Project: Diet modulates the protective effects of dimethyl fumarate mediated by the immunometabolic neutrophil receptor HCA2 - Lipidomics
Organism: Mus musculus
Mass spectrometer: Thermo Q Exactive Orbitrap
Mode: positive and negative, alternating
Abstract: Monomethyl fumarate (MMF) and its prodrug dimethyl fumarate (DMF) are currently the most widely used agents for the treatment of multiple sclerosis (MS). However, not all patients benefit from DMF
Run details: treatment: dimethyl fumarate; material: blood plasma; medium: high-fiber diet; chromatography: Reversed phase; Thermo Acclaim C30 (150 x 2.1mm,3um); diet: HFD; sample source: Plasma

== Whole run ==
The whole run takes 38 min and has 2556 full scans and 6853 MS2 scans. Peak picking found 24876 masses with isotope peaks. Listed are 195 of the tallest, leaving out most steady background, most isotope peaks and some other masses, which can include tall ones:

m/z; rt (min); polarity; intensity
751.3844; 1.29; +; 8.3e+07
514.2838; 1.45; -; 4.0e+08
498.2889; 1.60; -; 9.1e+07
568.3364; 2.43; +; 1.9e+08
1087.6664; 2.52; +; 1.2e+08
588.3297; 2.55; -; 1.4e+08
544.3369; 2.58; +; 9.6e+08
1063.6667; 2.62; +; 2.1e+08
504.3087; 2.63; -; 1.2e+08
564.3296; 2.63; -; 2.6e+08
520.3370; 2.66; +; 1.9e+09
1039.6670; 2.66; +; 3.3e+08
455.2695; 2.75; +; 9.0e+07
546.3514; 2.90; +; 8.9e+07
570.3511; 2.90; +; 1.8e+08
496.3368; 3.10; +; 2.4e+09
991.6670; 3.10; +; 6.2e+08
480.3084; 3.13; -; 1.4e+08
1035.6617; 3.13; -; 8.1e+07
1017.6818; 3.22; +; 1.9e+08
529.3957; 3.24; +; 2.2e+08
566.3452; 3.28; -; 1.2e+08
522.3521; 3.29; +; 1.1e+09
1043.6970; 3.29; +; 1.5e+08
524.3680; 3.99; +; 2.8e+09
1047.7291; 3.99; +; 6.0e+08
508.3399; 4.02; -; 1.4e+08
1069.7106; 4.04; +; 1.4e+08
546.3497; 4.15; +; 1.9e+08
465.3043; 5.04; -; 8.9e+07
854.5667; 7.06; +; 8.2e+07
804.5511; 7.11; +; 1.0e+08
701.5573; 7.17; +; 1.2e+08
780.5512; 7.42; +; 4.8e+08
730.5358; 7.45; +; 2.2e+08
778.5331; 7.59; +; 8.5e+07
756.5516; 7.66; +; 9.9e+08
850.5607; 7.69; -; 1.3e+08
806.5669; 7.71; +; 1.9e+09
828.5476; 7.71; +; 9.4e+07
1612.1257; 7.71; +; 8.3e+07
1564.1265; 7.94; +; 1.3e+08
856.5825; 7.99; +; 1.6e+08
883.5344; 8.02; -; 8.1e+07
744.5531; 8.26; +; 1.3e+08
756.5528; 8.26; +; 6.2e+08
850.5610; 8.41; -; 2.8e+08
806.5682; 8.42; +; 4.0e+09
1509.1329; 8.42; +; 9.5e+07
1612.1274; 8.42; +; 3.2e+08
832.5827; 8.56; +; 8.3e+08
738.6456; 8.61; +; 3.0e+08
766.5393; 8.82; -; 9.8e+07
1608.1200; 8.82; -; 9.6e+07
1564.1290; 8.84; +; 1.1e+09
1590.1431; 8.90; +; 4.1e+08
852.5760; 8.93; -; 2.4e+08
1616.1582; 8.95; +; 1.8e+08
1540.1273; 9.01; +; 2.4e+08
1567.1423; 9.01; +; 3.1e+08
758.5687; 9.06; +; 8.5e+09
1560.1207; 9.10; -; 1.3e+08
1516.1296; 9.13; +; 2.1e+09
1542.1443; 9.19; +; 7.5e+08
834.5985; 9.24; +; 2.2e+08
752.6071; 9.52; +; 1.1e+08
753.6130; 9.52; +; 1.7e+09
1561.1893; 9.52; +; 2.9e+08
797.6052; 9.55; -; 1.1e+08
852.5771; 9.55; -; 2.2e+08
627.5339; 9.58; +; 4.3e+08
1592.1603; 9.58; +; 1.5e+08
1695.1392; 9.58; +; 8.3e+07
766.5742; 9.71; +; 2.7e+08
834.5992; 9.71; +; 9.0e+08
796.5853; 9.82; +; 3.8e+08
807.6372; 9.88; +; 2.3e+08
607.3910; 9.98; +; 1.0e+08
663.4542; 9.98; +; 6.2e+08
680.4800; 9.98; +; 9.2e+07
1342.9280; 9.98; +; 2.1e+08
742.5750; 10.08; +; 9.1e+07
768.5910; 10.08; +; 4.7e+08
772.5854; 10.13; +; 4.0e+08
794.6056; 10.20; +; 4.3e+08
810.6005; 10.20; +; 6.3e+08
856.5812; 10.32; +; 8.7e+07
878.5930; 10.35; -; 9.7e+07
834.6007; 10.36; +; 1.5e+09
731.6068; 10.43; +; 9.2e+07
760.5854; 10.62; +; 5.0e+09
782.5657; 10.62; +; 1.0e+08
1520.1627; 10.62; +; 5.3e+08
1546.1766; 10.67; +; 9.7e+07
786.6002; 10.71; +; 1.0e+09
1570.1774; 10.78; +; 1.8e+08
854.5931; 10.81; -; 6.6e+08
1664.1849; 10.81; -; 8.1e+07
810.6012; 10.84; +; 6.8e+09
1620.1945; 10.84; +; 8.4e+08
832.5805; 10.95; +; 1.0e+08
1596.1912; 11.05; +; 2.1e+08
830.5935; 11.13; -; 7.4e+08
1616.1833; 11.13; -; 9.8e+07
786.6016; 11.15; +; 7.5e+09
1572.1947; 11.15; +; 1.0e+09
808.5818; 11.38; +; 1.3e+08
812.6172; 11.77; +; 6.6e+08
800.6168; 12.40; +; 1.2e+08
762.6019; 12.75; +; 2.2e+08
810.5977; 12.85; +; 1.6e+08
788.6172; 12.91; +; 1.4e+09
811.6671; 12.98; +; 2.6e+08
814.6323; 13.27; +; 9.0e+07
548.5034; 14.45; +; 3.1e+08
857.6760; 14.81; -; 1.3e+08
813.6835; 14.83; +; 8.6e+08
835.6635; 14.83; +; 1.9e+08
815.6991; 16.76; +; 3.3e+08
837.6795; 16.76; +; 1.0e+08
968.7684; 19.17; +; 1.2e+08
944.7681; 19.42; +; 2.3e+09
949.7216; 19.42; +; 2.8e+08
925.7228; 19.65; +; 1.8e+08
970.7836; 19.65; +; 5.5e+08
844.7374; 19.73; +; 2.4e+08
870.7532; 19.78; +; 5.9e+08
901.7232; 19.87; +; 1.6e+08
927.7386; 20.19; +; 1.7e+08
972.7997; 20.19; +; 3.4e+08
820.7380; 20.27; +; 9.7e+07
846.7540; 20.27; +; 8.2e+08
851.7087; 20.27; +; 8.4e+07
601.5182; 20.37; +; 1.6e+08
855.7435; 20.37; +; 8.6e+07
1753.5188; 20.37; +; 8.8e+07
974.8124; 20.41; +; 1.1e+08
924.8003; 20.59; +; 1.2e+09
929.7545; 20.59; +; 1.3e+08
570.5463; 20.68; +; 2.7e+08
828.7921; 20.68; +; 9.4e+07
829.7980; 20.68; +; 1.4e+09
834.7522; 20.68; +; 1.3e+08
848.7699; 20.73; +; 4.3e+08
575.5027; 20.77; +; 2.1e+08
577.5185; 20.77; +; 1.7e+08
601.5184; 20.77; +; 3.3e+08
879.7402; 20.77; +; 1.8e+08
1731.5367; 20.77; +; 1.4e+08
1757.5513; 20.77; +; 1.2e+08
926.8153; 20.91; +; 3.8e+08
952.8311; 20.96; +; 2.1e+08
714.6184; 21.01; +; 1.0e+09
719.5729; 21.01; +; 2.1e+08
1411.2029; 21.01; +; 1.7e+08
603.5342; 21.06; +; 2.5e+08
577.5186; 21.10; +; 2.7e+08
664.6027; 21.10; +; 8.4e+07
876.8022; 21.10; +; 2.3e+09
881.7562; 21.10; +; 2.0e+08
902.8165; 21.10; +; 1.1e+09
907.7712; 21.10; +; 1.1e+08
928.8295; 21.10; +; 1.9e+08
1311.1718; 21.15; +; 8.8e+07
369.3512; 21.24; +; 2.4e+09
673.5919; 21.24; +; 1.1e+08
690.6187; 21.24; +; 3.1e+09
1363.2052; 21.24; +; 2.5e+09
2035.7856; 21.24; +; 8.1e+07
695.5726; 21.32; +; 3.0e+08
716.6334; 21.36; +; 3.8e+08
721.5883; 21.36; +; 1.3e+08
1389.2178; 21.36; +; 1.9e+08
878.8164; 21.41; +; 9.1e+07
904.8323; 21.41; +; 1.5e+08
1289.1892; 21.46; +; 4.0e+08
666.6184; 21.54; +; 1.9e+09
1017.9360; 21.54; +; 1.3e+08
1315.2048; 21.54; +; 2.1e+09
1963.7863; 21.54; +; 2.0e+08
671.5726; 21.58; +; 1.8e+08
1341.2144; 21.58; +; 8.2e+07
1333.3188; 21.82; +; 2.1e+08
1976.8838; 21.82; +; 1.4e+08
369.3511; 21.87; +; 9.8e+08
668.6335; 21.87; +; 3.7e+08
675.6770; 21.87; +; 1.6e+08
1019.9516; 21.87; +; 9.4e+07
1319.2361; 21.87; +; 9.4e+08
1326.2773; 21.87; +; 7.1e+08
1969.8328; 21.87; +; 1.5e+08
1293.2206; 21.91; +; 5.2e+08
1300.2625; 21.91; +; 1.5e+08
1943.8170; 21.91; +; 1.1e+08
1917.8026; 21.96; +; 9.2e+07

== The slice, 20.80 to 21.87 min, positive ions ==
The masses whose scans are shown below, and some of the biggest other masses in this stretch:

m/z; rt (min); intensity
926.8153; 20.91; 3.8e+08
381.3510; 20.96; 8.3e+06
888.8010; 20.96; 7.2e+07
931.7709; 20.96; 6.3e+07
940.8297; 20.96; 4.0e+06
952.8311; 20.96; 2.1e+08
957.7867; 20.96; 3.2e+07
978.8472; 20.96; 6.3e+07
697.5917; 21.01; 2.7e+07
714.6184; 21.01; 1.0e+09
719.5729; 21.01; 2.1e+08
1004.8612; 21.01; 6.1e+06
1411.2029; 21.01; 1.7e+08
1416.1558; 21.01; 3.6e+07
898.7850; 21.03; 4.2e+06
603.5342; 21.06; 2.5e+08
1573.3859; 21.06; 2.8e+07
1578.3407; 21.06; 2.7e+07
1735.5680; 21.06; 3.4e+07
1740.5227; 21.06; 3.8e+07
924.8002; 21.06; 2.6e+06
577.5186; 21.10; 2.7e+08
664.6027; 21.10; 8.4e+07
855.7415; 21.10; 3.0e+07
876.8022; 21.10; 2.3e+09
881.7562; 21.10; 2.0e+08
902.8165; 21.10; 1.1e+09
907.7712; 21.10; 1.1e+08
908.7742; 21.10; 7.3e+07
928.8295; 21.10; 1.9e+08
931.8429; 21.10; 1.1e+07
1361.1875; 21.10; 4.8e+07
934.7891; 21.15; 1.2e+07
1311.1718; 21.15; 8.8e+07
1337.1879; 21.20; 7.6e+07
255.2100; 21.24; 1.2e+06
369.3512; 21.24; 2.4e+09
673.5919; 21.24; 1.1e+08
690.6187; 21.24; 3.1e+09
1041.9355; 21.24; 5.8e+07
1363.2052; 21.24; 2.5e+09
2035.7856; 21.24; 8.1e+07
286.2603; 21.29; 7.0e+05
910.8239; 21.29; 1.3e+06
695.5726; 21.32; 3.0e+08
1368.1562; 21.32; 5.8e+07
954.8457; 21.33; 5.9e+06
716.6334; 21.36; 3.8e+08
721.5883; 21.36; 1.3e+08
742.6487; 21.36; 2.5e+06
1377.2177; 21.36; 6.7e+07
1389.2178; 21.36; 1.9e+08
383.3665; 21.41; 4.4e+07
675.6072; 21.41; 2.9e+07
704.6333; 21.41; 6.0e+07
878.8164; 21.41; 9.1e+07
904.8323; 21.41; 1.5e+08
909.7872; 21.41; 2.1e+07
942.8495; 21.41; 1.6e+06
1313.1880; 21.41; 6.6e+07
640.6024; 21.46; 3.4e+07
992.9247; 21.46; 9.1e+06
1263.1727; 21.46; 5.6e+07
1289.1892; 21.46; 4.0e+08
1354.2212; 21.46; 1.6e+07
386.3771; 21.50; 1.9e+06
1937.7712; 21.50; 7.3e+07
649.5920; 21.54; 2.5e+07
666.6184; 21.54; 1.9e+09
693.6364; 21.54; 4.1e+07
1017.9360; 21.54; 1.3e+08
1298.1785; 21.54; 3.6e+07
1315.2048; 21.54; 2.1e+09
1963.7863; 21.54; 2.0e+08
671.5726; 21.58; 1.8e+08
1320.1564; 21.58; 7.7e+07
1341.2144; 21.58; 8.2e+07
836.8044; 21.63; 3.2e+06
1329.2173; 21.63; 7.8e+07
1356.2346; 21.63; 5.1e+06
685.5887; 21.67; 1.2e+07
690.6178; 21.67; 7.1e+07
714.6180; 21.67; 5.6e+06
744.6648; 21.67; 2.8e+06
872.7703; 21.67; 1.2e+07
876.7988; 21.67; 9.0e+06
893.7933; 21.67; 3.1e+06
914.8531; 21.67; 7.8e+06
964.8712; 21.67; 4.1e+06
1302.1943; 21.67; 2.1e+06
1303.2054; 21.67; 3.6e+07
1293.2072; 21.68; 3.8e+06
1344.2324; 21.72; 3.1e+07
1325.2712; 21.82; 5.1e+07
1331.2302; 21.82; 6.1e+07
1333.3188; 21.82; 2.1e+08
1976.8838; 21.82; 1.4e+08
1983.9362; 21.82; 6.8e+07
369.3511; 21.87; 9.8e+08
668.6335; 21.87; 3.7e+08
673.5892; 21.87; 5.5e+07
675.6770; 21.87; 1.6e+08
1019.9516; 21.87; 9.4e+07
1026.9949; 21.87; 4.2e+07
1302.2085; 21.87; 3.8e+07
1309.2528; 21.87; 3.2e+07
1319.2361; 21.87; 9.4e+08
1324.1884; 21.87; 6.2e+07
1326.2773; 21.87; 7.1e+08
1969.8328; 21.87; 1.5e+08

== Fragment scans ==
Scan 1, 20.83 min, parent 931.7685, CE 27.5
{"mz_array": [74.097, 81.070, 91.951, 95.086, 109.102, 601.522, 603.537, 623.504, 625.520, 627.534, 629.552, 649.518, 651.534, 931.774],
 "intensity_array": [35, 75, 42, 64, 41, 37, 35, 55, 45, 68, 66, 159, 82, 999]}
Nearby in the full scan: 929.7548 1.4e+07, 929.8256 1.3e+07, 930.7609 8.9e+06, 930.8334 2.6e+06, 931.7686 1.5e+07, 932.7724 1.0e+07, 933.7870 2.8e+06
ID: Likely formula C59H104O6 ([M+Na]+, ion C59H104NaO6+). Estimated probability 0.90. Class: Glycerolipids.
Peak formulas, by exact mass: 81.070: C6H9+ | 95.086: C7H11+ | 109.102: C8H13+ | 931.774: C59H104NaO6+ (precursor)

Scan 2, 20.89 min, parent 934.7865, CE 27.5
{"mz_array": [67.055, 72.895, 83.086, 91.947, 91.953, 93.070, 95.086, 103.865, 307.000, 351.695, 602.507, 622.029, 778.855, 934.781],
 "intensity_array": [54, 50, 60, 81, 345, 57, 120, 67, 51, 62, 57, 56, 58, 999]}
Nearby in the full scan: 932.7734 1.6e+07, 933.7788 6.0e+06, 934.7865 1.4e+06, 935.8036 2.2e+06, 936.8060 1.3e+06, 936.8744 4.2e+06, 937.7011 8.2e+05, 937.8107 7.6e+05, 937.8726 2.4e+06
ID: Best ion formula, uncertain: C60H104NO6+.

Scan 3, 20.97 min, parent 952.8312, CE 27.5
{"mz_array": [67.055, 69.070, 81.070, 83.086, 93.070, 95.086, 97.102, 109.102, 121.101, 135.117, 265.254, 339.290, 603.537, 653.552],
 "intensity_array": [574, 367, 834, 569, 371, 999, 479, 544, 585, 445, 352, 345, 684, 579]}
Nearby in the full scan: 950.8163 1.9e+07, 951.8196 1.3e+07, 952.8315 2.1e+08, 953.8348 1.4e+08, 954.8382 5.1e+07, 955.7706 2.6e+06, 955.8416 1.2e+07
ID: Level 3: TG 58:6 | C61H106O6 | [M+NH4]+.
Peak formulas, by exact mass: 67.055: C5H7+ | 69.070: C5H9+ | 81.070: C6H9+ | 83.086: C6H11+ | 93.070: C7H9+ | 95.086: C7H11+ | 97.102: C7H13+ | 109.102: C8H13+ | 121.101: C9H13+ | 135.117: C10H15+ | 265.254: C18H33O+ | 339.290: C21H39O3+ | 603.537: C39H71O4+ | 653.552: C43H73O4+

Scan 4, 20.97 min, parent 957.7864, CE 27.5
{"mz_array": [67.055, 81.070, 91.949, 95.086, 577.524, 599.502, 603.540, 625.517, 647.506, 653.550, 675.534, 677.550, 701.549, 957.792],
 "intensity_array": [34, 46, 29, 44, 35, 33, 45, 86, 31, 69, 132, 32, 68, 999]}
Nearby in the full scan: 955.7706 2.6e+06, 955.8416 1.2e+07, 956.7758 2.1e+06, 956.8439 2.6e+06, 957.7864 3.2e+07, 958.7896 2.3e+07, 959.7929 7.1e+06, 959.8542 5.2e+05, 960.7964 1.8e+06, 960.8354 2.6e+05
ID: Appears at about the same time as scan 3, and together they fit one molecule, C61H106O6, as [M+NH4]+ there and [M+Na]+ here. The ion is then C61H106NaO6+.
Peak formulas, by exact mass: 67.055: C5H7+ | 81.070: C6H9+ | 95.086: C7H11+ | 577.524: C37H69O4+ | 603.540: C39H71O4+ | 701.549: C45H74NaO4+ | 957.792: C61H106NaO6+ (precursor)

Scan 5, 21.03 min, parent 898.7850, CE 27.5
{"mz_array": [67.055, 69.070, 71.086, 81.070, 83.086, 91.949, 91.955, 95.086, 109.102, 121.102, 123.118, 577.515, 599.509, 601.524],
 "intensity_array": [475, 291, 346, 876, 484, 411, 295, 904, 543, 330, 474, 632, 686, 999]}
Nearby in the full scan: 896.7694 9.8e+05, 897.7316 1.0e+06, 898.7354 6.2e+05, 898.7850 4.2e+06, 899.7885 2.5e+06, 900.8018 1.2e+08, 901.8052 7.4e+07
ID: Likely formula C57H100O6 ([M+NH4]+, ion C57H104NO6+). Estimated probability 0.95. Class: Glycerolipids.
Peak formulas, by exact mass: 67.055: C5H7+ | 69.070: C5H9+ | 71.086: C5H11+ | 81.070: C6H9+ | 83.086: C6H11+ | 95.086: C7H11+ | 109.102: C8H13+ | 121.102: C9H13+ | 123.118: C9H15+ | 599.509: C39H67O4+ | 601.524: C39H69O4+

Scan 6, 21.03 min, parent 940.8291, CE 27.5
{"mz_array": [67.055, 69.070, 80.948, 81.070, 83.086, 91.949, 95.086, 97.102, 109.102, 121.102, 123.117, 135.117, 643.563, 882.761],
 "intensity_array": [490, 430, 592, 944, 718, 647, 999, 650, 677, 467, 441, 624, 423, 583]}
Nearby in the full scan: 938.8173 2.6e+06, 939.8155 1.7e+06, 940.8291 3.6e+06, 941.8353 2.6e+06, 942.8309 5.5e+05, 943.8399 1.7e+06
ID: Composition C60H110NO6+; not identified further. Estimated probability 0.94. Class: Glycerolipids.
Peak formulas, by exact mass: 67.055: C5H7+ | 69.070: C5H9+ | 81.070: C6H9+ | 83.086: C6H11+ | 95.086: C7H11+ | 97.102: C7H13+ | 109.102: C8H13+ | 121.102: C9H13+ | 123.117: C9H15+ | 135.117: C10H15+ | 643.563: C42H75O4+ | 882.761: C56H100NO6+

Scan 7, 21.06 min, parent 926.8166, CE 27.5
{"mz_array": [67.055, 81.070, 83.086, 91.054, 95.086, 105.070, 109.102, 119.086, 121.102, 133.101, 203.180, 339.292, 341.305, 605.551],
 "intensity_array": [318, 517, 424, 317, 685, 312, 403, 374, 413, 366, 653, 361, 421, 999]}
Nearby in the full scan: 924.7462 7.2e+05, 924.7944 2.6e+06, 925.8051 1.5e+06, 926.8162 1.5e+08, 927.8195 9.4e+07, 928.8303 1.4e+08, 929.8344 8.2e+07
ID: This mass peaks at the same time as that of scan 1, and together they fit one molecule, C59H104O6, as [M+Na]+ there and [M+NH4]+ here. Level 3: TG 56:5 | C59H104O6 | [M+NH4]+. Only the total of carbons and double bonds is known.
Peak formulas, by exact mass: 67.055: C5H7+ | 81.070: C6H9+ | 83.086: C6H11+ | 91.054: C7H7+ | 95.086: C7H11+ | 105.070: C8H9+ | 109.102: C8H13+ | 119.086: C9H11+ | 121.102: C9H13+ | 133.101: C10H13+ | 203.180: C15H23+ | 339.292: C21H39O3+ | 341.305: C21H41O3+ | 605.551: C39H73O4+

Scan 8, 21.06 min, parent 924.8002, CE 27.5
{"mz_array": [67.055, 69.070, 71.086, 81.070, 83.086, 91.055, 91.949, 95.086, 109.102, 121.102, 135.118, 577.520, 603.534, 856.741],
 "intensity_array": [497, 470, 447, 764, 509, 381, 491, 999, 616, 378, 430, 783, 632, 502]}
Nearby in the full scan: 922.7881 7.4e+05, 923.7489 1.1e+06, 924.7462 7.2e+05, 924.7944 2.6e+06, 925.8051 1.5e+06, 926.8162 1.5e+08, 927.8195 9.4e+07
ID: Composition C59H106NO6+; not identified further. Estimated probability 1.00.
Peak formulas, by exact mass: 67.055: C5H7+ | 69.070: C5H9+ | 71.086: C5H11+ | 81.070: C6H9+ | 83.086: C6H11+ | 91.055: C7H7+ | 95.086: C7H11+ | 109.102: C8H13+ | 121.102: C9H13+ | 135.118: C10H15+ | 577.520: C37H69O4+ | 603.534: C39H71O4+ | 856.741: C54H98NO6+

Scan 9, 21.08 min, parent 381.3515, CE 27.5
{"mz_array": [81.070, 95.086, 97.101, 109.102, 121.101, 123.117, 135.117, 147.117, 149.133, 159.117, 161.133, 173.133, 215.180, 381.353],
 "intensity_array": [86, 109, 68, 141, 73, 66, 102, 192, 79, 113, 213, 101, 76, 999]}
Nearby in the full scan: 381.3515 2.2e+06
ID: Composition C28H45+; not identified further. Estimated probability 1.00.
Candidates, with the chance of each: 24-Methylenecholesterol, C=C(CCC(C)C1CCC2C3CC=C4CC(O)CCC4(C)C3CCC12C)C(C)C as [M+H-H2O]+: 0.07 | CC(CC1=CCCCC1)C1CCC2C3CC=C4CCCCC4(C)C3CCC12C as [M+H]+: 0.04 | CC(C=CC(C)C(C)C)=C1CCC2C3CC=C4CCCCC4(C)C3CCC12C as [M+H]+: 0.03 | CCC(C)(O)CCCC(C)C1CCC2C3CC=C4CC(O)CCC4(C)C3CCC12C as [M+H-2H2O]+: 0.03 | other: 0.83
Peak formulas, by exact mass: 81.070: C6H9+ | 95.086: C7H11+ | 97.101: C7H13+ | 109.102: C8H13+ | 121.101: C9H13+ | 123.117: C9H15+ | 135.117: C10H15+ | 147.117: C11H15+ | 149.133: C11H17+ | 159.117: C12H15+ | 161.133: C12H17+ | 173.133: C13H17+ | 215.180: C16H23+ | 381.353: C28H45+ (precursor)

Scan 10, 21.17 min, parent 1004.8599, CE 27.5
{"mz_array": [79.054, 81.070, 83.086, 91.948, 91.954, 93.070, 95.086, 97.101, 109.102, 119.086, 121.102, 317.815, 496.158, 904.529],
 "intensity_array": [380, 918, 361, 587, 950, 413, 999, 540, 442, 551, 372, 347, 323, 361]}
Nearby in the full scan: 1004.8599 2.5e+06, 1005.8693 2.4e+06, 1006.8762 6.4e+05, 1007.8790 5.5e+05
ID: Composition C65H114NO6+; not identified further. Estimated probability 1.00.
Peak formulas, by exact mass: 79.054: C6H7+ | 81.070: C6H9+ | 83.086: C6H11+ | 93.070: C7H9+ | 95.086: C7H11+ | 97.101: C7H13+ | 109.102: C8H13+ | 119.086: C9H11+ | 121.102: C9H13+

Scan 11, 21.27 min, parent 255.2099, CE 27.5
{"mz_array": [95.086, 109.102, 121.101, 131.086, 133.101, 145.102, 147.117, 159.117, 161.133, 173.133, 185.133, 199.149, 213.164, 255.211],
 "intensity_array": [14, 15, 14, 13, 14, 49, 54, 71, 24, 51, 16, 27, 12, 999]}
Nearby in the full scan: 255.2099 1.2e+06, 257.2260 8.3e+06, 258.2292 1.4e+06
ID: Composition C19H27+; not identified further. Estimated probability 1.00.
Candidates for C19H30O2 [M+H-2H2O]+, with the chance of each: CC12C=CCC1C1C(O)CC3CC(O)CCC3(C)C1CC2: 0.10 | other: 0.90
Peak formulas, by exact mass: 95.086: C7H11+ | 109.102: C8H13+ | 121.101: C9H13+ | 131.086: C10H11+ | 133.101: C10H13+ | 145.102: C11H13+ | 147.117: C11H15+ | 159.117: C12H15+ | 161.133: C12H17+ | 173.133: C13H17+ | 185.133: C14H17+ | 199.149: C15H19+ | 213.164: C16H21+ | 255.211: C19H27+ (precursor)

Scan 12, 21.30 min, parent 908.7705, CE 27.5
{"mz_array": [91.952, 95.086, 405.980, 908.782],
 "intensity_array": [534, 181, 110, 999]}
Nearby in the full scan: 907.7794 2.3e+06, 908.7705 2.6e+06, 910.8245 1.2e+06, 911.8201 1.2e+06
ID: Best ion formula, uncertain: C57H104NaO6+. What was isolated is the M+1 isotope of that ion.

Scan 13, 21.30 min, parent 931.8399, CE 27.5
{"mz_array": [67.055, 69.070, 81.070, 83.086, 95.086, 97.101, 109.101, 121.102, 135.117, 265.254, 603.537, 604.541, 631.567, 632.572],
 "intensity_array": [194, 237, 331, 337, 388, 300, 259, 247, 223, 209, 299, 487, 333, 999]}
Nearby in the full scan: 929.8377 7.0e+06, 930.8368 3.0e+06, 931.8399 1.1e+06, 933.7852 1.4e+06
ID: Best ion formula, uncertain: C58H111N2O6+. This ion alone may not settle the call. Estimated probability 0.67.
Peak formulas, by exact mass: 67.055: C5H7+ | 69.070: C5H9+ | 81.070: C6H9+ | 83.086: C6H11+ | 95.086: C7H11+ | 97.101: C7H13+ | 109.101: C8H13+ | 121.102: C9H13+ | 135.117: C10H15+ | 265.254: C18H33O+

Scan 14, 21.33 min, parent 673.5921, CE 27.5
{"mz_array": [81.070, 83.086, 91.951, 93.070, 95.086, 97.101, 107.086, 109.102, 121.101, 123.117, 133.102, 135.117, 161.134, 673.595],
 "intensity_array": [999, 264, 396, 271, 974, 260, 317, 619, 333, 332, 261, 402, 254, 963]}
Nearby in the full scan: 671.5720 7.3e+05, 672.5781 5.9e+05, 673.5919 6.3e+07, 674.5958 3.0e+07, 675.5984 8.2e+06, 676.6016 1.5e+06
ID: Probably CE 20:4, C47H76O2, as [M+H]+. Estimated probability 0.81.
Peak formulas, by exact mass: 81.070: C6H9+ | 83.086: C6H11+ | 93.070: C7H9+ | 95.086: C7H11+ | 97.101: C7H13+ | 107.086: C8H11+ | 109.102: C8H13+ | 121.101: C9H13+ | 123.117: C9H15+ | 133.102: C10H13+ | 135.117: C10H15+ | 161.134: C12H17+ | 673.595: C47H77O2+ (precursor)

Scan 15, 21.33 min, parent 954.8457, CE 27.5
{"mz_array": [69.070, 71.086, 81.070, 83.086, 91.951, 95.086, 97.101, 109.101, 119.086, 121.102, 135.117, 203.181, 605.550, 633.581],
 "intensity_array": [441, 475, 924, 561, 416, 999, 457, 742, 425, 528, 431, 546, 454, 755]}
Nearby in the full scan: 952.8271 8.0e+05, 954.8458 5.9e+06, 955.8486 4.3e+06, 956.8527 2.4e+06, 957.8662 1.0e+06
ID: Likely formula C61H108O6 ([M+NH4]+, ion C61H112NO6+). Estimated probability 0.96.
Peak formulas, by exact mass: 69.070: C5H9+ | 71.086: C5H11+ | 81.070: C6H9+ | 83.086: C6H11+ | 95.086: C7H11+ | 97.101: C7H13+ | 109.101: C8H13+ | 119.086: C9H11+ | 121.102: C9H13+ | 135.117: C10H15+ | 203.181: C15H23+ | 605.550: C39H73O4+ | 633.581: C41H77O4+

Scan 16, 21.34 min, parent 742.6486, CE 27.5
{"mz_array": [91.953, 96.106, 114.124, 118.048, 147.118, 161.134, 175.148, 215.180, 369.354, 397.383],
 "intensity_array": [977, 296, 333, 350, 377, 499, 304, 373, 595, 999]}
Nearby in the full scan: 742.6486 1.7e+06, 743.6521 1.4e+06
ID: [M+NH4]+ of CE 24:6, C51H80O2 (rule-based lipid annotation). Double-bond position and branching are not determined.
Peak formulas, by exact mass: 147.118: C11H15+ | 161.134: C12H17+ | 175.148: C13H19+ | 215.180: C16H23+ | 369.354: C27H45+ | 397.383: C29H49+

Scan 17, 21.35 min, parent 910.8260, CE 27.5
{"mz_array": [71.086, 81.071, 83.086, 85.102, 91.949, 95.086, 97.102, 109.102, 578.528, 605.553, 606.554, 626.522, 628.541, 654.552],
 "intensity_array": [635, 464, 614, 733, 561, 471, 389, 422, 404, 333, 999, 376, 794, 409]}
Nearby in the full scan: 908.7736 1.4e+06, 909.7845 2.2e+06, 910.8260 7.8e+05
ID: Best ion formula, uncertain: C59H108NO5+. This ion alone may not settle the call. Estimated probability 0.61.
Peak formulas, by exact mass: 71.086: C5H11+ | 81.071: C6H9+ | 83.086: C6H11+ | 85.102: C6H13+ | 95.086: C7H11+ | 97.102: C7H13+ | 109.102: C8H13+ | 605.553: C39H73O4+ | 654.552: C42H72NO4+

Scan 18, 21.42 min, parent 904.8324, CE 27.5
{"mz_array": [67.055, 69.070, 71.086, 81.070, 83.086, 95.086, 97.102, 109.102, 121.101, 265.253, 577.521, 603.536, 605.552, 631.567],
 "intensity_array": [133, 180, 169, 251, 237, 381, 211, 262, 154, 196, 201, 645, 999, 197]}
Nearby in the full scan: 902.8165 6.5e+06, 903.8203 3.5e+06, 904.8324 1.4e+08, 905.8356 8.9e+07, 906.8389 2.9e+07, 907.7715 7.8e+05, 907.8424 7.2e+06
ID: Lipid: TG 54:2 (C57H106O6, [M+NH4]+).
Peak formulas, by exact mass: 67.055: C5H7+ | 69.070: C5H9+ | 71.086: C5H11+ | 81.070: C6H9+ | 83.086: C6H11+ | 95.086: C7H11+ | 97.102: C7H13+ | 109.102: C8H13+ | 121.101: C9H13+ | 265.253: C18H33O+ | 577.521: C37H69O4+ | 603.536: C39H71O4+ | 605.552: C39H73O4+ | 631.567: C41H75O4+

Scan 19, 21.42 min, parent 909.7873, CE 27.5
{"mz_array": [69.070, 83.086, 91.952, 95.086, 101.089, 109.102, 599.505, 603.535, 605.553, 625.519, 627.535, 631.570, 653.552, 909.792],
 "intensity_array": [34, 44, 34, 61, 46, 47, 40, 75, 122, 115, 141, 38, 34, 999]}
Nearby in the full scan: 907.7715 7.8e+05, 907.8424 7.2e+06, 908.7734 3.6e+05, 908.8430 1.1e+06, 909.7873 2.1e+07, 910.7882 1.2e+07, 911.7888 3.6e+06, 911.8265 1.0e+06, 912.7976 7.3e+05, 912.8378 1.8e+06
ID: Comes out with scan 18, and together they fit one molecule, C57H106O6, as [M+NH4]+ there and [M+Na]+ here. The ion is then C57H106NaO6+.
Peak formulas, by exact mass: 69.070: C5H9+ | 83.086: C6H11+ | 95.086: C7H11+ | 109.102: C8H13+ | 625.519: C39H70NaO4+ | 653.552: C41H74NaO4+ | 909.792: C57H106NaO6+ (precursor)

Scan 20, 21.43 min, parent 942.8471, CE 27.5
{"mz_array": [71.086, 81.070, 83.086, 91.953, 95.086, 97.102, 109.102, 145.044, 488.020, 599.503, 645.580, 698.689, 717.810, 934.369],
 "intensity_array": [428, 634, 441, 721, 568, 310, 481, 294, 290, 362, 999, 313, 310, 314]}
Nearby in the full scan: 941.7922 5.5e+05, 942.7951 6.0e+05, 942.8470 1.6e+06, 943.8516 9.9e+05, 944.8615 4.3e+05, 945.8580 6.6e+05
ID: Composition C60H112NO6+; not identified further. Estimated probability 1.00. Class: Glycerolipids.
Peak formulas, by exact mass: 71.086: C5H11+ | 81.070: C6H9+ | 83.086: C6H11+ | 95.086: C7H11+ | 97.102: C7H13+ | 109.102: C8H13+ | 599.503: C39H67O4+ | 645.580: C42H77O4+ | 698.689: C47H88NO2+

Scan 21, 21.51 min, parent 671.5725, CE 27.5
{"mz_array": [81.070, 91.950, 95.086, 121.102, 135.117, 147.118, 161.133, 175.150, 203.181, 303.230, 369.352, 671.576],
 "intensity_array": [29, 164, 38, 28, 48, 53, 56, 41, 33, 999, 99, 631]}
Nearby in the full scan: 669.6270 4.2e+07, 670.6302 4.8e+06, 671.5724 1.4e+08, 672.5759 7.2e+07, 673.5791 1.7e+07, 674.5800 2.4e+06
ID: [M+Na]+ of C45H76O2. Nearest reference: CE 18:2; the fit is partial.
Peak formulas, by exact mass: 81.070: C6H9+ | 121.102: C9H13+ | 161.133: C12H17+ | 303.230: C18H32NaO2+ | 671.576: C45H76NaO2+ (precursor)

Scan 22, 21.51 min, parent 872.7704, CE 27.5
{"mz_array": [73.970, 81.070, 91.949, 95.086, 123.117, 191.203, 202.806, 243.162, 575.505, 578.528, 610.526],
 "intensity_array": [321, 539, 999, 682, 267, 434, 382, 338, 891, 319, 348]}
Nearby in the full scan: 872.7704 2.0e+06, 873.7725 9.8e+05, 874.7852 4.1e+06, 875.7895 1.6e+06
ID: Best ion formula, uncertain: C55H102NO6+. Estimated probability 0.80.
Peak formulas, by exact mass: 81.070: C6H9+ | 95.086: C7H11+ | 123.117: C9H15+ | 243.162: C13H23O4+ | 575.505: C37H67O4+

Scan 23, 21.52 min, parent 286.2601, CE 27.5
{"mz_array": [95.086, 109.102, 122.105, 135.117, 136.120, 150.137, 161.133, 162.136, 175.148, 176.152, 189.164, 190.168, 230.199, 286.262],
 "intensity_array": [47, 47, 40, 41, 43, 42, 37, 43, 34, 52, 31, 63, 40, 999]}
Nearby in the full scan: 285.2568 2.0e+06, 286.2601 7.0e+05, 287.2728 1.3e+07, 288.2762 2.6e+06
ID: Best ion formula, uncertain: C21H33+. What was isolated is the M+1 isotope of that ion.

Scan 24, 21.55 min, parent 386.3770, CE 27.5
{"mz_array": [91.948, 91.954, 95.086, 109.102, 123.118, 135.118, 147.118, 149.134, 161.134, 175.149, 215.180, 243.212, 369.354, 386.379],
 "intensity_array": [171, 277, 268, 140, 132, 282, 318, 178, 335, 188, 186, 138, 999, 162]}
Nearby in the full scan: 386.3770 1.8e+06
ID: Composition C27H48N+; not identified further. Estimated probability 1.00.
Peak formulas, by exact mass: 95.086: C7H11+ | 109.102: C8H13+ | 123.118: C9H15+ | 135.118: C10H15+ | 147.118: C11H15+ | 149.134: C11H17+ | 161.134: C12H17+ | 175.149: C13H19+ | 215.180: C16H23+ | 243.212: C18H27+ | 369.354: C27H45+ | 386.379: C27H48N+ (precursor)

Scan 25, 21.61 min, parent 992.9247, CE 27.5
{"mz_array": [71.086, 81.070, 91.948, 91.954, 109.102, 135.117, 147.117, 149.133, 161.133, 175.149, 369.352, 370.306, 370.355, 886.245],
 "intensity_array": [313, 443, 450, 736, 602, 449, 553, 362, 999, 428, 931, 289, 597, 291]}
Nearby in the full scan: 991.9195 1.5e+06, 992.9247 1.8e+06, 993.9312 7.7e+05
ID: By mass alone: 161.133 C12H17+, 149.133 C11H17+, 147.117 C11H15+, 135.117 C10H15+, 109.102 C8H13+, 81.070 C6H9+, 71.086 C5H11+. No confident formula. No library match.

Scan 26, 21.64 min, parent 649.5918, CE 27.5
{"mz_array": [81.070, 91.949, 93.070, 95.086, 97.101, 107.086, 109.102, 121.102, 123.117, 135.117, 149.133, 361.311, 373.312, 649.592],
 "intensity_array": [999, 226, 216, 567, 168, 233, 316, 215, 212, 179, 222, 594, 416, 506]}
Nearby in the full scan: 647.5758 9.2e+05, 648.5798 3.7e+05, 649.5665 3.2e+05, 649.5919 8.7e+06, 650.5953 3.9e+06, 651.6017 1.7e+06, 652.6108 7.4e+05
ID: Elutes with scan 21, and the two masses fit one molecule, C45H76O2, as [M+Na]+ there and [M+H]+ here. A weak lead: CE 18:2, C45H76O2, [M+H]+. Estimated probability 0.53.
Peak formulas, by exact mass: 81.070: C6H9+ | 93.070: C7H9+ | 95.086: C7H11+ | 97.101: C7H13+ | 107.086: C8H11+ | 109.102: C8H13+ | 121.102: C9H13+ | 123.117: C9H15+ | 135.117: C10H15+ | 149.133: C11H17+ | 361.311: C24H41O2+ | 373.312: C25H41O2+ | 649.592: C45H77O2+ (precursor)

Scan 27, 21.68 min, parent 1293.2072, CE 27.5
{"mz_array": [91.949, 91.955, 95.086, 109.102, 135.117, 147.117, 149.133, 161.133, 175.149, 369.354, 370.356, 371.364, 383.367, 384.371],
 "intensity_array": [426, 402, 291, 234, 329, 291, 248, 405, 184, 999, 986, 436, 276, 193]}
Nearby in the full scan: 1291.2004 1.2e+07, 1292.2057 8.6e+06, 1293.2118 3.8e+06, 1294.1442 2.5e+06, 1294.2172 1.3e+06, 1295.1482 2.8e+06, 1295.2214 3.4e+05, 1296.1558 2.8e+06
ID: By mass alone: 161.133 C12H17+, 149.133 C11H17+, 147.117 C11H15+, 135.117 C10H15+, 109.102 C8H13+, 95.086 C7H11+. No confident formula. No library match.

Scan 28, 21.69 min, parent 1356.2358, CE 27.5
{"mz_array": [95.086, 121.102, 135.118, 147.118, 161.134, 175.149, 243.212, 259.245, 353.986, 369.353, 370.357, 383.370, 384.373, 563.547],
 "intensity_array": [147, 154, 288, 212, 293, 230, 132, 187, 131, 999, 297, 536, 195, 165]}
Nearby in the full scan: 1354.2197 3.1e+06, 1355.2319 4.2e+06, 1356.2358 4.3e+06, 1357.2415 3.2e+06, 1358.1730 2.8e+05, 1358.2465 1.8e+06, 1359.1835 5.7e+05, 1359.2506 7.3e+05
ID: By mass alone: 161.134 C12H17+, 147.118 C11H15+, 135.118 C10H15+, 121.102 C9H13+, 95.086 C7H11+. No confident formula. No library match.

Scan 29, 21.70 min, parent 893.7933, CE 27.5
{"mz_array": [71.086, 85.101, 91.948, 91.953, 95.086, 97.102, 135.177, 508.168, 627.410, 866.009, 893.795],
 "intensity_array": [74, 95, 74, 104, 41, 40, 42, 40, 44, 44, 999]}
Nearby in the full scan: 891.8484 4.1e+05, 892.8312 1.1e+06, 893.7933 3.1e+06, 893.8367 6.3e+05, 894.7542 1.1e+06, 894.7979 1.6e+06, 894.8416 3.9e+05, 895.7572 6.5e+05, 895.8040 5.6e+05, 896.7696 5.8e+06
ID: Best ion formula, uncertain: C59H105O5+. This ion alone may not settle the call.

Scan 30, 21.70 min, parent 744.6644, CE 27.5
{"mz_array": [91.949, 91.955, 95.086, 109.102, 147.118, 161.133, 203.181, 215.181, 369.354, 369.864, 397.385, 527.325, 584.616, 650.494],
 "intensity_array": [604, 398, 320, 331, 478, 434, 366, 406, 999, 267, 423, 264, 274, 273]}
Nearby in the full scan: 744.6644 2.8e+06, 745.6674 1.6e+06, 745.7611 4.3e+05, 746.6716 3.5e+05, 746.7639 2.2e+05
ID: Composition C51H86NO2+; not identified further. Estimated probability 1.00.
Peak formulas, by exact mass: 95.086: C7H11+ | 109.102: C8H13+ | 147.118: C11H15+ | 161.133: C12H17+ | 203.181: C15H23+ | 215.181: C16H23+ | 369.354: C27H45+ | 397.385: C29H49+ | 584.616: C41H78N+

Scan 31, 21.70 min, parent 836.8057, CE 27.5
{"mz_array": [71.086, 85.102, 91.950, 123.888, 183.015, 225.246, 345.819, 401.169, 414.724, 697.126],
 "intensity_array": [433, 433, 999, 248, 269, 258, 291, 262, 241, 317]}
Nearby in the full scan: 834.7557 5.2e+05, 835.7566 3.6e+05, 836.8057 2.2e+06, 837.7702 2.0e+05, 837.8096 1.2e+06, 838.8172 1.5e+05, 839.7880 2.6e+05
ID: Best ion formula, uncertain: C53H106NO5+. Much of the strong signal is not assigned to this ion.

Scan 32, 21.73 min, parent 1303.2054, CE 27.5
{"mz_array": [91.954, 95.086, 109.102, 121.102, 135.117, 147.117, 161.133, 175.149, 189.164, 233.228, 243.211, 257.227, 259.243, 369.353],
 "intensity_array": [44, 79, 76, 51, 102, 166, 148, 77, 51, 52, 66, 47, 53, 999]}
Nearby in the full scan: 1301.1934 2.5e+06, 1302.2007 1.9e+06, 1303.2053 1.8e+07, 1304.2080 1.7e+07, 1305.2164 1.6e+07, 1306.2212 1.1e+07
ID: By mass alone: 161.133 C12H17+, 147.117 C11H15+, 135.117 C10H15+, 121.102 C9H13+, 109.102 C8H13+, 95.086 C7H11+. No confident formula. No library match.

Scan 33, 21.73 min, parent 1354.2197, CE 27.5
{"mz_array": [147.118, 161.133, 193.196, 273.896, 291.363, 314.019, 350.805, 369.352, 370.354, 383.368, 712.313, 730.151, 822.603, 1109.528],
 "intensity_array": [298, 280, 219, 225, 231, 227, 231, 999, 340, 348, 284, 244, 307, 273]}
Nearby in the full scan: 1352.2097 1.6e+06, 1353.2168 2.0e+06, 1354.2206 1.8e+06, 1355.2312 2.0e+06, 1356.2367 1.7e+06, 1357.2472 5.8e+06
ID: By mass alone: 161.133 C12H17+, 147.118 C11H15+. No confident formula. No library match.

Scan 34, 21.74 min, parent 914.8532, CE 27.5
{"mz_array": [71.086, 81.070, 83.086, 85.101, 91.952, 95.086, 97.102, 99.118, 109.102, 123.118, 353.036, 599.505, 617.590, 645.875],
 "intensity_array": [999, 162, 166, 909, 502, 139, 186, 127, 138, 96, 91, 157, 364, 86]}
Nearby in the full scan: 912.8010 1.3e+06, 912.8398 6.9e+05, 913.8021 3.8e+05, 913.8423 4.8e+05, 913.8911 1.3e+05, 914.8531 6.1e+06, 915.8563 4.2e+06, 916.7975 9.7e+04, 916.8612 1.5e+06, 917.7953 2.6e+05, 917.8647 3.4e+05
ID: Best ion formula, uncertain: C59H112NO5+.
Peak formulas, by exact mass: 71.086: C5H11+ | 81.070: C6H9+ | 83.086: C6H11+ | 85.101: C6H13+ | 95.086: C7H11+ | 97.102: C7H13+ | 99.118: C7H15+ | 109.102: C8H13+ | 123.118: C9H15+ | 617.590: C41H77O3+

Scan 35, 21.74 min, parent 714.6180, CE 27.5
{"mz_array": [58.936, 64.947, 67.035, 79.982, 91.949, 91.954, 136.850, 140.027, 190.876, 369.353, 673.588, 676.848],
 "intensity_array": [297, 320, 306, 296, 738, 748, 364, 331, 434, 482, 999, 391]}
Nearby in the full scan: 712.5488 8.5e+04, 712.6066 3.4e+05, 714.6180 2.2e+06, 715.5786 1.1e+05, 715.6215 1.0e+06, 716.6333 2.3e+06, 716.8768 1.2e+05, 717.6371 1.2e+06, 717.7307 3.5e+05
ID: Best ion formula, uncertain: C47H81NNaO2+. This ion alone may not settle the call. Much of the strong signal is not assigned to this ion.

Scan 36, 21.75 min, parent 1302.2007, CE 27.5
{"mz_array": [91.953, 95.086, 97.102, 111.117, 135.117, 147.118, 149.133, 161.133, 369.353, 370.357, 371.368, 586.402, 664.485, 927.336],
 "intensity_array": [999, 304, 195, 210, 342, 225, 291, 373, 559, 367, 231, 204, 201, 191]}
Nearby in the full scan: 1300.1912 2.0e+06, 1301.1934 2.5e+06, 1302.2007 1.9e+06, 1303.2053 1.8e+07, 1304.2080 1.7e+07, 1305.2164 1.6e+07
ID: By mass alone: 161.133 C12H17+, 149.133 C11H17+, 147.118 C11H15+, 135.117 C10H15+, 111.117 C8H15+, 97.102 C7H13+, 95.086 C7H11+. No confident formula. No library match.

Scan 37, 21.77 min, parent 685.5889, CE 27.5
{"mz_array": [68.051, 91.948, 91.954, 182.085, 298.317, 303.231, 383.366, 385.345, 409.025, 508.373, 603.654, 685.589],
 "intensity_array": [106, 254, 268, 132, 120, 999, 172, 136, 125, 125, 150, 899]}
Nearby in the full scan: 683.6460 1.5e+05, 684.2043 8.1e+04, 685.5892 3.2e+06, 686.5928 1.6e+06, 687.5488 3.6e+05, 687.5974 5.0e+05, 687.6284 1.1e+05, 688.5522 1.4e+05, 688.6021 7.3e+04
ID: Likely formula C46H78O2 ([M+Na]+, ion C46H78NaO2+). A better scan would help confirm this. Estimated probability 0.92.

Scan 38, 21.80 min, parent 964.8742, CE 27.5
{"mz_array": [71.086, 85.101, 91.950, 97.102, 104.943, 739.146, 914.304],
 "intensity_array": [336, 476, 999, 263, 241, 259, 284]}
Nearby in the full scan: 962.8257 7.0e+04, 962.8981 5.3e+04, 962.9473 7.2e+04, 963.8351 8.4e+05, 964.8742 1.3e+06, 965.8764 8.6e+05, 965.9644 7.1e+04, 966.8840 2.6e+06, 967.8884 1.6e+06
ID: By mass alone: 97.102 C7H13+, 85.101 C6H13+, 71.086 C5H11+. No confident formula. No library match.

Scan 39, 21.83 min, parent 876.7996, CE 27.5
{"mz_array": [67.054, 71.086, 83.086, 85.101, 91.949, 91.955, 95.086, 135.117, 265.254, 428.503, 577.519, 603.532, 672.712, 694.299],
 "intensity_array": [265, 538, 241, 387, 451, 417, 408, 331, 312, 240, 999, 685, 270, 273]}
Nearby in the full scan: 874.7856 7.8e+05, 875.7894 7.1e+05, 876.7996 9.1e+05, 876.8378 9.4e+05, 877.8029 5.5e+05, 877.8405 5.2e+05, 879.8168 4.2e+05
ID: Best ion formula, uncertain: C55H106NO6+.
Peak formulas, by exact mass: 67.054: C5H7+ | 71.086: C5H11+ | 83.086: C6H11+ | 85.101: C6H13+ | 95.086: C7H11+ | 135.117: C10H15+ | 265.254: C18H33O+ | 577.519: C37H69O4+ | 603.532: C39H71O4+

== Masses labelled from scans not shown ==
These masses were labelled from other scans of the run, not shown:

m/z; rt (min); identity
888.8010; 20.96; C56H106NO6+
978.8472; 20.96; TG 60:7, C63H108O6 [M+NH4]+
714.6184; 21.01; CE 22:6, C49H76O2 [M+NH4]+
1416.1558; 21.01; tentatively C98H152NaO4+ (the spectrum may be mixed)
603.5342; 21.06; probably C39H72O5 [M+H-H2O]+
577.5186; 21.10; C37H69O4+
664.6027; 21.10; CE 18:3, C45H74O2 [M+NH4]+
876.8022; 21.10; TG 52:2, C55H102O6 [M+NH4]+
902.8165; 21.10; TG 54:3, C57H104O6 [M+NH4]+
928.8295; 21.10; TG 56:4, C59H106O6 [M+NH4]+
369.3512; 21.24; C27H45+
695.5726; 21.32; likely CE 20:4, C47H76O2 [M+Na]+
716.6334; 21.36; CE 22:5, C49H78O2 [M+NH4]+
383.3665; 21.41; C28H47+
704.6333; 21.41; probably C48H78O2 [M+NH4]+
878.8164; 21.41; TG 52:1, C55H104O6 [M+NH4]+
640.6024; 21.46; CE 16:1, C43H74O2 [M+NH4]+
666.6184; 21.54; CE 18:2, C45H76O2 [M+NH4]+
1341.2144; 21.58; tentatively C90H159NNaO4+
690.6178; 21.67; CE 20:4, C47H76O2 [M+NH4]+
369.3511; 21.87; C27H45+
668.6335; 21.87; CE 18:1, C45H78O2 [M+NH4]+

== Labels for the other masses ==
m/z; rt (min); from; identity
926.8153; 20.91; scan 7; TG 56:5, C59H104O6 [M+NH4]+
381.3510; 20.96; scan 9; C28H45+
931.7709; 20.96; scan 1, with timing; probably [M+Na]+ of the molecule that gives 926.8153 (TG 56:5)
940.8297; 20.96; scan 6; C60H110NO6+
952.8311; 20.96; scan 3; TG 58:6, C61H106O6 [M+NH4]+
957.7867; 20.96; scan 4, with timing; probably [M+Na]+ of the molecule that gives 952.8311 (TG 58:6)
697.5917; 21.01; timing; probably [M+H]+ of the molecule that gives 714.6184 (CE 22:6)
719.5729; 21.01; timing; probably [M+Na]+ of the molecule that gives 714.6184 (CE 22:6)
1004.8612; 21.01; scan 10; C65H114NO6+
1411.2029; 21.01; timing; probably [2M+NH4]+ of the molecule that gives 714.6184 (CE 22:6)
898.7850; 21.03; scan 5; probably C57H100O6 [M+NH4]+
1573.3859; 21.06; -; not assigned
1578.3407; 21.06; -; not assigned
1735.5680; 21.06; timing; probably [2M+NH4]+ of the molecule that gives 876.8022 (TG 52:2)
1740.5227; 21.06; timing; probably [2M+Na]+ of the molecule that gives 876.8022 (TG 52:2)
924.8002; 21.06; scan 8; C59H106NO6+
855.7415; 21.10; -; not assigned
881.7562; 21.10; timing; probably [M+Na]+ of the molecule that gives 876.8022 (TG 52:2)
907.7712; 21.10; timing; probably [M+Na]+ of the molecule that gives 902.8165 (TG 54:3)
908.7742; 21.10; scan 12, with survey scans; probably an isotope peak of 907.7712
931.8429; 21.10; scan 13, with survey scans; probably an isotope peak of 928.8295, and not the ion that its scan alone suggests
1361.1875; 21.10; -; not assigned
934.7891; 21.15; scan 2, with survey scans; probably an isotope peak of 933.7828, and not the ion that its scan alone suggests
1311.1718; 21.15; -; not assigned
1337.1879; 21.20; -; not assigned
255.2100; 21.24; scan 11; C19H27+
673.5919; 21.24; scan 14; likely CE 20:4, C47H76O2 [M+H]+
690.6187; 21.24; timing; probably [M+NH4]+ of the molecule that gives 673.5919 (likely CE 20:4)
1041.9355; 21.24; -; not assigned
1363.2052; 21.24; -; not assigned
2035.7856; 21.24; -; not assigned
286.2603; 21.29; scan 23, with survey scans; probably an isotope peak of 285.2572
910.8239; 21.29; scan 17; tentatively C59H108NO5+
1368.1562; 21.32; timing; probably [2M+Na]+ of the molecule that gives 695.5726 (likely CE 20:4)
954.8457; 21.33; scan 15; probably C61H108O6 [M+NH4]+
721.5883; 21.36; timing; probably [M+Na]+ of the molecule that gives 716.6334 (CE 22:5)
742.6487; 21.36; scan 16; CE 24:6, C51H80O2 [M+NH4]+
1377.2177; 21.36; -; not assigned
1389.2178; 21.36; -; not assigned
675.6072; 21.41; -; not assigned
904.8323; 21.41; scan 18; TG 54:2, C57H106O6 [M+NH4]+
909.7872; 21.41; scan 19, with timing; probably [M+Na]+ of the molecule that gives 904.8323 (TG 54:2)
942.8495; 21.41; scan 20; C60H112NO6+
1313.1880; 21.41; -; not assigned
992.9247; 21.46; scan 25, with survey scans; probably an isotope peak of 991.9206
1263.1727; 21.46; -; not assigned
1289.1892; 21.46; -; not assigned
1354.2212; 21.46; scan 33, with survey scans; probably an isotope peak of 1353.2152
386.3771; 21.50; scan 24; C27H48N+
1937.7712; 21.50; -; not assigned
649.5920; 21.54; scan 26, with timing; probably [M+H]+ of the molecule that gives 666.6184 (CE 18:2)
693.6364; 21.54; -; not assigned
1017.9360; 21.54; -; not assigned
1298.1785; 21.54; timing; probably [2M+H]+ of the molecule that gives 666.6184 (CE 18:2)
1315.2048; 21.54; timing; probably [2M+NH4]+ of the molecule that gives 666.6184 (CE 18:2)
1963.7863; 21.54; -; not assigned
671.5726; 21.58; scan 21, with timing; probably [M+Na]+ of the molecule that gives 666.6184 (CE 18:2)
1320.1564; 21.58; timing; probably [2M+Na]+ of the molecule that gives 666.6184 (CE 18:2)
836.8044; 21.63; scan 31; tentatively C53H106NO5+ (the spectrum may be mixed)
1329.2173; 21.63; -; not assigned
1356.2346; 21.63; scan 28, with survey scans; probably an isotope peak of 1355.2329
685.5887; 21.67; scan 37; probably C46H78O2 [M+Na]+
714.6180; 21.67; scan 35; tentatively C47H81NNaO2+ (the spectrum may be mixed)
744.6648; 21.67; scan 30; C51H86NO2+
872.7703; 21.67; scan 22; tentatively C55H102NO6+
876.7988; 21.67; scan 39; tentatively C55H106NO6+
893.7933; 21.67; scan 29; tentatively C59H105O5+
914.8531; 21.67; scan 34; tentatively C59H112NO5+
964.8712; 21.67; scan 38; not assigned
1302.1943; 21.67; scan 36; not assigned
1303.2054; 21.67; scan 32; not assigned
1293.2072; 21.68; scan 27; not assigned
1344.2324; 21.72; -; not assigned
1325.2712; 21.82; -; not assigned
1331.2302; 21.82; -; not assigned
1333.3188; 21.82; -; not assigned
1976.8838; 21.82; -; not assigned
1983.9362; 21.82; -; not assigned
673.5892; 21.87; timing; probably [M+Na]+ of the molecule that gives 668.6335 (CE 18:1)
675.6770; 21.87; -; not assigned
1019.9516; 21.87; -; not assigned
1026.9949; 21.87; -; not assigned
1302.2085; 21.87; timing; probably [2M+H]+ of the molecule that gives 668.6335 (CE 18:1)
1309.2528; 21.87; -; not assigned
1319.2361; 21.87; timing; probably [2M+NH4]+ of the molecule that gives 668.6335 (CE 18:1)
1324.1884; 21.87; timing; probably [2M+Na]+ of the molecule that gives 668.6335 (CE 18:1)
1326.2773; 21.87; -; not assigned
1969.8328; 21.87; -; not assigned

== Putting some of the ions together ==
- At 20.91 min, 2 masses probably come from one molecule, TG 56:5 (C59H104O6): 926.8153 [M+NH4]+ and 931.7709 [M+Na]+.
- At 20.96 min, 2 masses probably come from one molecule, TG 58:6 (C61H106O6): 952.8311 [M+NH4]+ and 957.7867 [M+Na]+.
- At 21.01 min, 4 masses probably come from one molecule, CE 22:6 (C49H76O2): 714.6184 [M+NH4]+, 697.5917 [M+H]+, 719.5729 [M+Na]+ and 1411.2029 [2M+NH4]+.
- At 21.10 min, 4 masses probably come from one molecule, TG 52:2 (C55H102O6): 876.8022 [M+NH4]+, 881.7562 [M+Na]+, 1740.5227 [2M+Na]+ and 1735.5680 [2M+NH4]+.
- At 21.10 min, 2 masses probably come from one molecule, TG 54:3 (C57H104O6): 902.8165 [M+NH4]+ and 907.7712 [M+Na]+.
- At 21.24 min, 2 masses probably come from one molecule, likely CE 20:4 (C47H76O2): 673.5919 [M+H]+ and 690.6187 [M+NH4]+.
- At 21.32 min, 2 masses probably come from one molecule, likely CE 20:4 (C47H76O2): 695.5726 [M+Na]+ and 1368.1562 [2M+Na]+.
- At 21.36 min, 2 masses probably come from one molecule, CE 22:5 (C49H78O2): 716.6334 [M+NH4]+ and 721.5883 [M+Na]+.
- At 21.41 min, 2 masses probably come from one molecule, TG 54:2 (C57H106O6): 904.8323 [M+NH4]+ and 909.7872 [M+Na]+.
- At 21.54 min, 6 masses probably come from one molecule, CE 18:2 (C45H76O2): 666.6184 [M+NH4]+, 649.5920 [M+H]+, 671.5726 [M+Na]+, 1298.1785 [2M+H]+, 1320.1564 [2M+Na]+ and 1315.2048 [2M+NH4]+.
- At 21.87 min, 5 masses probably come from one molecule, CE 18:1 (C45H78O2): 668.6335 [M+NH4]+, 673.5892 [M+Na]+, 1302.2085 [2M+H]+, 1324.1884 [2M+Na]+ and 1319.2361 [2M+NH4]+.